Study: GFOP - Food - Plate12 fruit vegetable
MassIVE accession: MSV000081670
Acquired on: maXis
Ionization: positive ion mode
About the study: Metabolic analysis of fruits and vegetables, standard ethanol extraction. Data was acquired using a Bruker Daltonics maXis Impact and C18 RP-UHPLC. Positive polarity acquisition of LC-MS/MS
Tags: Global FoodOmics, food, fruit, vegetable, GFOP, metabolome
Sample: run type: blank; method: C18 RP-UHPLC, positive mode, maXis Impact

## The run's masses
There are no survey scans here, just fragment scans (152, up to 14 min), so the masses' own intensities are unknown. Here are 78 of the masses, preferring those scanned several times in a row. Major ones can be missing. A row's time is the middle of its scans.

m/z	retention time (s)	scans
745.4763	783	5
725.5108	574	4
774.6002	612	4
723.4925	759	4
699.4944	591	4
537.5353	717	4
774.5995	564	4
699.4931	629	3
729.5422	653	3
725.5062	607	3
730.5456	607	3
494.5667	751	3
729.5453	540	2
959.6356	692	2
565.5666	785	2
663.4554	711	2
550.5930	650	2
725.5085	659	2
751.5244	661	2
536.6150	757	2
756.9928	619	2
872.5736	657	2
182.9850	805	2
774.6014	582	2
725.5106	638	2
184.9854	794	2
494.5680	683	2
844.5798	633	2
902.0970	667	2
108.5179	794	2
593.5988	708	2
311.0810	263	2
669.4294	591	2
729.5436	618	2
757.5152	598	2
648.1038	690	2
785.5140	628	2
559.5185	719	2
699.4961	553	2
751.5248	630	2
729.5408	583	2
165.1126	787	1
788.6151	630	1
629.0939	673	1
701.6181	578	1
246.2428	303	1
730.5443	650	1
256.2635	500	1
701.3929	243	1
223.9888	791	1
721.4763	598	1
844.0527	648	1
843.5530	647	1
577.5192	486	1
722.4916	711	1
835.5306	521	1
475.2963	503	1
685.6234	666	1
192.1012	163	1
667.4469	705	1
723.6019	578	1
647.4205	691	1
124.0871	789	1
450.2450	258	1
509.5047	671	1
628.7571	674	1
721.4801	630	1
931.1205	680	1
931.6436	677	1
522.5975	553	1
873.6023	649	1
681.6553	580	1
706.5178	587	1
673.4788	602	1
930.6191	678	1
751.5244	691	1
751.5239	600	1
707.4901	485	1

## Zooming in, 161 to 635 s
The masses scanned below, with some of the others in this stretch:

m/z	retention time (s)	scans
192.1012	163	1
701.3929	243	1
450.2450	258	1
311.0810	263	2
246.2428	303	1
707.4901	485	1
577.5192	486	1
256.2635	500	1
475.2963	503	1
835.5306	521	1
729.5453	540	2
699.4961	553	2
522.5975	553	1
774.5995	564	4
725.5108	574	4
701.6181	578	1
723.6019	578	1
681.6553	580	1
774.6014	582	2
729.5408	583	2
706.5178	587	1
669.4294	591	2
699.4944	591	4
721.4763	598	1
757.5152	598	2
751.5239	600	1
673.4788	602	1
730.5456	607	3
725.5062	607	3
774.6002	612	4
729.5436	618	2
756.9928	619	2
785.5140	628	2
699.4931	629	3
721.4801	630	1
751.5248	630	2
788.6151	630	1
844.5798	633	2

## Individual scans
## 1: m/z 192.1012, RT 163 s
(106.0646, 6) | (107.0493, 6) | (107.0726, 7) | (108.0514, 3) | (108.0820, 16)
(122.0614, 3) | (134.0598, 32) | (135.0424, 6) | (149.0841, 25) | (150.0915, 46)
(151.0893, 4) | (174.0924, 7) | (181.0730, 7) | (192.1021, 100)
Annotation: Peaks explained: 150.0915 C9H12NO+, 134.0598 C8H8NO+. The ion is C11H14NO2+. Confidence 1.00. Likely class: Pyridines and derivatives.

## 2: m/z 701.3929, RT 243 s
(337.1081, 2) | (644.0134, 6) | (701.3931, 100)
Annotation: The ion is C30H62NaO16+. Another ion of the same compound would help confirm this.

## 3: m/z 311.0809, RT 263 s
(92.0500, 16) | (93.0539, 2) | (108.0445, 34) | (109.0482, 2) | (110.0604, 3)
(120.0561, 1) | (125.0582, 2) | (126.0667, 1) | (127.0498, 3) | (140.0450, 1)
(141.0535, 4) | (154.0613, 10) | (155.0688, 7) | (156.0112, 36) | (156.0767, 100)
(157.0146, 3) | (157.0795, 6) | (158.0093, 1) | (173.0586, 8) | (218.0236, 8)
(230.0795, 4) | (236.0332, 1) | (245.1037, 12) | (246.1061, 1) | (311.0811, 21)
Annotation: Fragments: 156.0767 C6H10N3O2+, 156.0112 C6H6NO2S+, 108.0445 C6H6NO+, 92.0500 C6H6N+. Likely Sulfadimethoxine, COc1cc(NS(=O)(=O)c2ccc(N)cc2)nc(OC)n1 (C12H14N4O4S, [M+H]+). Confidence 0.79. Likely class: Benzene and substituted derivatives.
Structure candidates for C12H14N4O4S [M+H]+, most likely first: Sulfadimethoxine, COc1cc(NS(=O)(=O)c2ccc(N)cc2)nc(OC)n1 (79%); sulphamoprine, COc1cc(OC)nc(NS(=O)(=O)c2ccc(N)cc2)n1 (9%); Sulfadoxine, COc1ncnc(NS(=O)(=O)c2ccc(N)cc2)c1OC (5%); something else (7%)

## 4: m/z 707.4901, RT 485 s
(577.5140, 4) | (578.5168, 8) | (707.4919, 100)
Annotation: Tentative composition C35H72NaO12+. Another ion of the same compound would help confirm this.

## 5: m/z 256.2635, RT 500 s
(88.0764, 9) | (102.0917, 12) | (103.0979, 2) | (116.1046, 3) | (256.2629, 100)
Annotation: Fragments: 102.0917 C5H12NO+, 88.0764 C4H10NO+. Likely Palmitamide, CCCCCCCCCCCCCCCC(N)=O or a close isomer (C16H33NO, [M+H]+). Confidence 0.76. Likely class: Fatty Acyls.

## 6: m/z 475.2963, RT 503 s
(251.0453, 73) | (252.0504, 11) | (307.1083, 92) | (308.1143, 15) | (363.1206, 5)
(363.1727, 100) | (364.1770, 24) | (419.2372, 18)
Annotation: Fragment formulas: 363.1727 C20H28O4P+, 307.1083 C16H20O4P+, 251.0453 C12H12O4P+. Likely formula C28H43O4P ([M+H]+, ion C28H44O4P+). Confidence 0.90.

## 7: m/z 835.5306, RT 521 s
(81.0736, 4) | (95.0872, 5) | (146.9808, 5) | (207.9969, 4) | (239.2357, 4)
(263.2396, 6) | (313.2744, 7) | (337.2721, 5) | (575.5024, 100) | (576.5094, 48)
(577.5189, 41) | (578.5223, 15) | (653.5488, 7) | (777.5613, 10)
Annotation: A weak lead: PI 34:2, C43H79O13P, [M+H]+. Confidence 0.63.

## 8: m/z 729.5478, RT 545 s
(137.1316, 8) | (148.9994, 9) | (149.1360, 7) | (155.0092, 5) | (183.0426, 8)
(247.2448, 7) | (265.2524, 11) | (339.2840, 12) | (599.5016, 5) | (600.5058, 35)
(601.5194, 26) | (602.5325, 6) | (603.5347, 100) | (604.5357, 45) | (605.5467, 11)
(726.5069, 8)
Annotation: Peaks explained: 605.5467 C39H73O4+, 603.5347 C39H71O4+, 601.5194 C39H69O4+, 265.2524 C18H33O+. [M+H]+ of C41H77O8P; a weak lead is CCCCCC=CCC=CCCCCCCCC(=O)OC(COC(=O)CCCCCCCCCCCCCCCCC)COP(=O)(O)OCC or something close to it. Confidence 0.62.

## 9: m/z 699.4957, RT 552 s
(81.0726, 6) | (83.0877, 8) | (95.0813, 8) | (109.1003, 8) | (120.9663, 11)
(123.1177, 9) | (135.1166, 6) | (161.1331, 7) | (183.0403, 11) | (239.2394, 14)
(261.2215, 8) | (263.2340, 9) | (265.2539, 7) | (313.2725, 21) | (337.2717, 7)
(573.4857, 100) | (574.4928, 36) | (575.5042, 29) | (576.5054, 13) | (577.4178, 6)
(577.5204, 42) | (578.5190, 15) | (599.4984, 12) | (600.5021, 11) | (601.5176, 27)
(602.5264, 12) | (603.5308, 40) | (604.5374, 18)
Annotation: Neutral losses: H3PO4 to 601.5176. Assigned ions: 603.5308 C39H71O4+, 601.5176 C39H69O4+, 577.5204 C37H69O4+, 575.5042 C37H67O4+, 573.4857 C37H65O4+, 313.2725 C19H37O3+. Likely formula C39H71O8P ([M+H]+, ion C39H72O8P+). Confidence 0.94.

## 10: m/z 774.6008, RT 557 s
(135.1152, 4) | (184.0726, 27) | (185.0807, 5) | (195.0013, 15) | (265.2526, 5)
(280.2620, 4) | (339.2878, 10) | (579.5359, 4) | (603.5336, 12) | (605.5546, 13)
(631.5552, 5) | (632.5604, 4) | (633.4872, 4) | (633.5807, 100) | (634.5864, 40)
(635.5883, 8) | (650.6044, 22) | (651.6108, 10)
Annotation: Fragment formulas: 650.6044 C41H80NO4+, 633.5807 C41H77O4+, 603.5336 C39H71O4+, 339.2878 C21H39O3+, 265.2526 C18H33O+, 184.0726 C5H15NO4P+. The ion is C43H85NO8P+. Confidence 0.99. Likely class: Glycerophospholipids.

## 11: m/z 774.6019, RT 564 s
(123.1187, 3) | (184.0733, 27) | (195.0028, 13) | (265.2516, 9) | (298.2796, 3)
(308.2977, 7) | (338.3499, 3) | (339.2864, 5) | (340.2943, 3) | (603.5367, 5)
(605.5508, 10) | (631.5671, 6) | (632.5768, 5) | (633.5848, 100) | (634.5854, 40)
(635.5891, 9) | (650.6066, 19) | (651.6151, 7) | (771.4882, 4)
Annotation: Assigned product ions: 650.6066 C41H80NO4+, 633.5848 C41H77O4+, 605.5508 C39H73O4+, 184.0733 C5H15NO4P+. The ion is C43H85NO8P+. Confidence 0.99. Likely class: Glycerophospholipids.

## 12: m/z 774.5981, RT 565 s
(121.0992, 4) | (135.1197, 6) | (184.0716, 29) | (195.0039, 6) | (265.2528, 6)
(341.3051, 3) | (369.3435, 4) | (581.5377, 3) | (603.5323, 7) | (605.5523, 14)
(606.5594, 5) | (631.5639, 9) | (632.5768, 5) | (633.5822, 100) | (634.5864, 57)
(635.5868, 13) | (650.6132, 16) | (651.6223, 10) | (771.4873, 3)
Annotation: Peaks explained: 634.5864 C37H81NO4P+, 633.5822 C41H77O4+, 605.5523 C39H73O4+. The ion is C43H85NO8P+. Confidence 0.99. Likely class: Glycerophospholipids.

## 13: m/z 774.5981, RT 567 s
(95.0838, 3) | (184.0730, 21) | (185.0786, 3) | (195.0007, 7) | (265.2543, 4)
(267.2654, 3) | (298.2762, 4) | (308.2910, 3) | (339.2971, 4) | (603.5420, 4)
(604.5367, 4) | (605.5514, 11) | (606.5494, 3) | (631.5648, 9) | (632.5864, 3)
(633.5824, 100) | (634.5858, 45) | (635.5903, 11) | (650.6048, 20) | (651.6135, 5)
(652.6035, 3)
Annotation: Fragments: 633.5824 C41H77O4+, 184.0730 C5H15NO4P+. The ion is C43H85NO8P+. Confidence 0.99. Likely class: Glycerophospholipids.

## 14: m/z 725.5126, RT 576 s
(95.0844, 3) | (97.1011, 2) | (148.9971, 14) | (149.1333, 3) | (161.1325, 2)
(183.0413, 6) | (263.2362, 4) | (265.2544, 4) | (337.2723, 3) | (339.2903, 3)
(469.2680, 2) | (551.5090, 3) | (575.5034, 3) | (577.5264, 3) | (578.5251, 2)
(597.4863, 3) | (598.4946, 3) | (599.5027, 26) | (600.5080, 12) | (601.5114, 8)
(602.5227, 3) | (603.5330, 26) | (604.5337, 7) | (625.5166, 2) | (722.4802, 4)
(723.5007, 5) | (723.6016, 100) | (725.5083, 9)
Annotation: The ion is C41H74O8P+. This scan alone may not settle the call.

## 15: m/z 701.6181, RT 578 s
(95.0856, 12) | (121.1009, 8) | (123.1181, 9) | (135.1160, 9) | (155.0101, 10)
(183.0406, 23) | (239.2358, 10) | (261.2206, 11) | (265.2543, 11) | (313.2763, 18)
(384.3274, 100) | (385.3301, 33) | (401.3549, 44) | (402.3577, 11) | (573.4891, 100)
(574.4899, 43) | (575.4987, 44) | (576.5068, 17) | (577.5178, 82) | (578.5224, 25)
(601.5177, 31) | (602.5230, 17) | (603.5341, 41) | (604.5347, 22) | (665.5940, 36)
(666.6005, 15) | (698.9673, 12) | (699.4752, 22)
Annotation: Neutral losses: 2 H2O to 665.5940. Assigned ions: 573.4891 C37H65O4+, 384.3274 C26H42NO+. Tentative composition C44H81N2O4+. Confidence 0.52.
Structure candidates for C44H80N2O4 [M+H]+, most likely first: CCCCCCC(O)CCCCCCCCCCC(=O)NCc1cccc(CNC(=O)CCCCCCCCCCC(O)CCCCCC)c1 (14%); CCCCCCC(O)CCCCCCCCCCC(=O)NCc1ccc(CNC(=O)CCCCCCCCCCC(O)CCCCCC)cc1 (8%); something else (78%)

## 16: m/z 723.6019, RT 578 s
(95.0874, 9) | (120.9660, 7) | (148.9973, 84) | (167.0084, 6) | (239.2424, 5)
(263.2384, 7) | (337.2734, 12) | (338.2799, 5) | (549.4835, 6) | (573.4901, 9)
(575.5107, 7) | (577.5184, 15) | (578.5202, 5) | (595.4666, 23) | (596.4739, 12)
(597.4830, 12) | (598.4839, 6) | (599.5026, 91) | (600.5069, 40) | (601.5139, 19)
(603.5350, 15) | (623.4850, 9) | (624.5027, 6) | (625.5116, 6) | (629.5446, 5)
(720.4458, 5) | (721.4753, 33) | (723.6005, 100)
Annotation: Tentative composition C44H80N2NaO4+. Another ion of the same compound would help confirm this. Confidence 0.73.

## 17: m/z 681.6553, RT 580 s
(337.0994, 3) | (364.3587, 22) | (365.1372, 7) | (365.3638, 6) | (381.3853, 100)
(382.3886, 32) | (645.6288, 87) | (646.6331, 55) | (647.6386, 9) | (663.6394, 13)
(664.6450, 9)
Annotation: Assigned ions: 645.6288 C42H81N2O2+, 381.3853 C24H49N2O+, 364.3587 C24H46NO+. [M+H]+ of C42H84N2O4; a weak lead is CCCCCCC(O)CCCCCCCCCCC(=O)NCCCCCCNC(=O)CCCCCCCCCCC(O)CCCCCC or something close to it. Confidence 0.51. Likely class: Fatty Acyls.

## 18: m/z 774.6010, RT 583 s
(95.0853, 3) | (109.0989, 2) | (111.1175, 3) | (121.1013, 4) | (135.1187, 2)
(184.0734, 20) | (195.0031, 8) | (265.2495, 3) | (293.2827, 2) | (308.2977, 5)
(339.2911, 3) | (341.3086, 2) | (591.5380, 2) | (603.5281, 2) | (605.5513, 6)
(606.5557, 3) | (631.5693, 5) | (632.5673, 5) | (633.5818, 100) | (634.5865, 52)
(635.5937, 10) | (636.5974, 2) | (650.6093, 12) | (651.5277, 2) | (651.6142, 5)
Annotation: Fragment formulas: 650.6093 C41H80NO4+, 634.5865 C37H81NO4P+, 633.5818 C41H77O4+, 184.0734 C5H15NO4P+. The ion is C43H85NO8P+. Confidence 0.99. Likely class: Glycerophospholipids.

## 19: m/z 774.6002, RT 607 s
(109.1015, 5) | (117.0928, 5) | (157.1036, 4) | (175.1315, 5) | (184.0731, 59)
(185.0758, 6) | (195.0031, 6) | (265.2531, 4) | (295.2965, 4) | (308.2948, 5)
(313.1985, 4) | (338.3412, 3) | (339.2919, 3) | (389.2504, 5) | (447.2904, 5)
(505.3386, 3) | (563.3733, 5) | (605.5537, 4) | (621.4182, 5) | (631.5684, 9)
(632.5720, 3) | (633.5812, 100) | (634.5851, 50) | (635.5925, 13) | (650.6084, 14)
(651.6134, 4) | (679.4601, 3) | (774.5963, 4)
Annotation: Fragment formulas: 650.6084 C41H80NO4+, 633.5812 C41H77O4+, 631.5684 C41H75O4+, 563.3733 C29H56O8P+, 184.0731 C5H15NO4P+, 109.1015 C8H13+. The ion is C43H85NO8P+. Confidence 0.99. Likely class: Glycerophospholipids.

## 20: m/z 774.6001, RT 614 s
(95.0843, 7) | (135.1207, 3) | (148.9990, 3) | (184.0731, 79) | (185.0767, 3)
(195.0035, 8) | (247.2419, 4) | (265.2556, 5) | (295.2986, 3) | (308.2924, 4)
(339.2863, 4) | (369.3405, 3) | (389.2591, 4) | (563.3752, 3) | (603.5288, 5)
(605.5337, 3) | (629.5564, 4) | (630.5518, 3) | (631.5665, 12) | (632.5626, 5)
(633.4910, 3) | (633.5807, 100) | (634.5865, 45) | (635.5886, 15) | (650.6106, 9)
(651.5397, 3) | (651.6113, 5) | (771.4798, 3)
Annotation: Assigned product ions: 633.5807 C41H77O4+, 631.5665 C41H75O4+, 184.0731 C5H15NO4P+. The ion is C43H85NO8P+. Confidence 0.99.

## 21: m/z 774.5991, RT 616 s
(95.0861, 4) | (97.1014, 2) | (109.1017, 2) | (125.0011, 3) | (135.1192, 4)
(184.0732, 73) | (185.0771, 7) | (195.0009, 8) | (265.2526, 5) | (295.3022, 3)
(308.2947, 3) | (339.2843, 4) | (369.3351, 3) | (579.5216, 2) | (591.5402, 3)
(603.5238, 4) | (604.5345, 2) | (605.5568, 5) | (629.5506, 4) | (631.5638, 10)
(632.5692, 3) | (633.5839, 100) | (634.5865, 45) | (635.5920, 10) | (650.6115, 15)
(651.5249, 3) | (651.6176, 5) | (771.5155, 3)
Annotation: Assigned ions: 633.5839 C41H77O4+, 631.5638 C41H75O4+, 629.5506 C41H73O4+, 265.2526 C18H33O+, 184.0732 C5H15NO4P+, 95.0861 C7H11+. The ion is C43H85NO8P+. Confidence 0.99.

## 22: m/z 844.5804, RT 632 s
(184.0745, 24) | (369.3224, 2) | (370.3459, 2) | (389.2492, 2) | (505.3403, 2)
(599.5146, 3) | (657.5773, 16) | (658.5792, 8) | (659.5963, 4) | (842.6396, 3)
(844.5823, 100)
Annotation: Peaks explained: 659.5963 C43H79O4+, 389.2492 C27H33O2+, 370.3459 C26H44N+. Level 4: C49H83NO8P+.

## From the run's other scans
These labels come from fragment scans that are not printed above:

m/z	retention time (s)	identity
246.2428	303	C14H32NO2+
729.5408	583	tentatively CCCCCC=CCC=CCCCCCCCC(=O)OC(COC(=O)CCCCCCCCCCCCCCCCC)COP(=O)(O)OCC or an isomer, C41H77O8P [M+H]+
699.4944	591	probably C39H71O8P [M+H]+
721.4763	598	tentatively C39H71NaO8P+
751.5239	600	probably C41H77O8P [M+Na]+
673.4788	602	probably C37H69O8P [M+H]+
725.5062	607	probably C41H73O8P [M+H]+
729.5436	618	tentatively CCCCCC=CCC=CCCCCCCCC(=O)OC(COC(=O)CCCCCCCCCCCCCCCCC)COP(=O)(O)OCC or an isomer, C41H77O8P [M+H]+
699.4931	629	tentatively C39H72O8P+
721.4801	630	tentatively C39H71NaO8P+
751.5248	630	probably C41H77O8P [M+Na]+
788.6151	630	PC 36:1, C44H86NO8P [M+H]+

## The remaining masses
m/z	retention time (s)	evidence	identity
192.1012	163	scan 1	C11H14NO2+
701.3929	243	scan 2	probably C30H62NaO16+
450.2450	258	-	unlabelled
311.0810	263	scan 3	likely Sulfadimethoxine, C12H14N4O4S [M+H]+, often an added standard
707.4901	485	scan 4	tentatively C35H72NaO12+
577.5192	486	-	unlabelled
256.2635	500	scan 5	likely Palmitamide or an isomer, C16H33NO [M+H]+, usually a lab contaminant
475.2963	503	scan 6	probably C28H43O4P [M+H]+
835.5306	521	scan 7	tentatively PI 34:2, C43H79O13P [M+H]+
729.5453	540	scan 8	tentatively CCCCCC=CCC=CCCCCCCCC(=O)OC(COC(=O)CCCCCCCCCCCCCCCCC)COP(=O)(O)OCC or an isomer, C41H77O8P [M+H]+
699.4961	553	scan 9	probably C39H71O8P [M+H]+
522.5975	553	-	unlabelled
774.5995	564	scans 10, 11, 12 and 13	C43H85NO8P+
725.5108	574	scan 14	probably C41H74O8P+
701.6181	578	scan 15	tentatively C44H81N2O4+
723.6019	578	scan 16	tentatively C44H80N2NaO4+
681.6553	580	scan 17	tentatively CCCCCCC(O)CCCCCCCCCCC(=O)NCCCCCCNC(=O)CCCCCCCCCCC(O)CCCCCC or an isomer, C42H84N2O4 [M+H]+, usually a lab contaminant
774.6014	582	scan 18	C43H85NO8P+
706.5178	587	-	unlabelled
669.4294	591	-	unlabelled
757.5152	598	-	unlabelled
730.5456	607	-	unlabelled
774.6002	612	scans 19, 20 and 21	C43H85NO8P+
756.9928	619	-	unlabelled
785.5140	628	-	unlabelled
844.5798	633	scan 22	C49H83NO8P+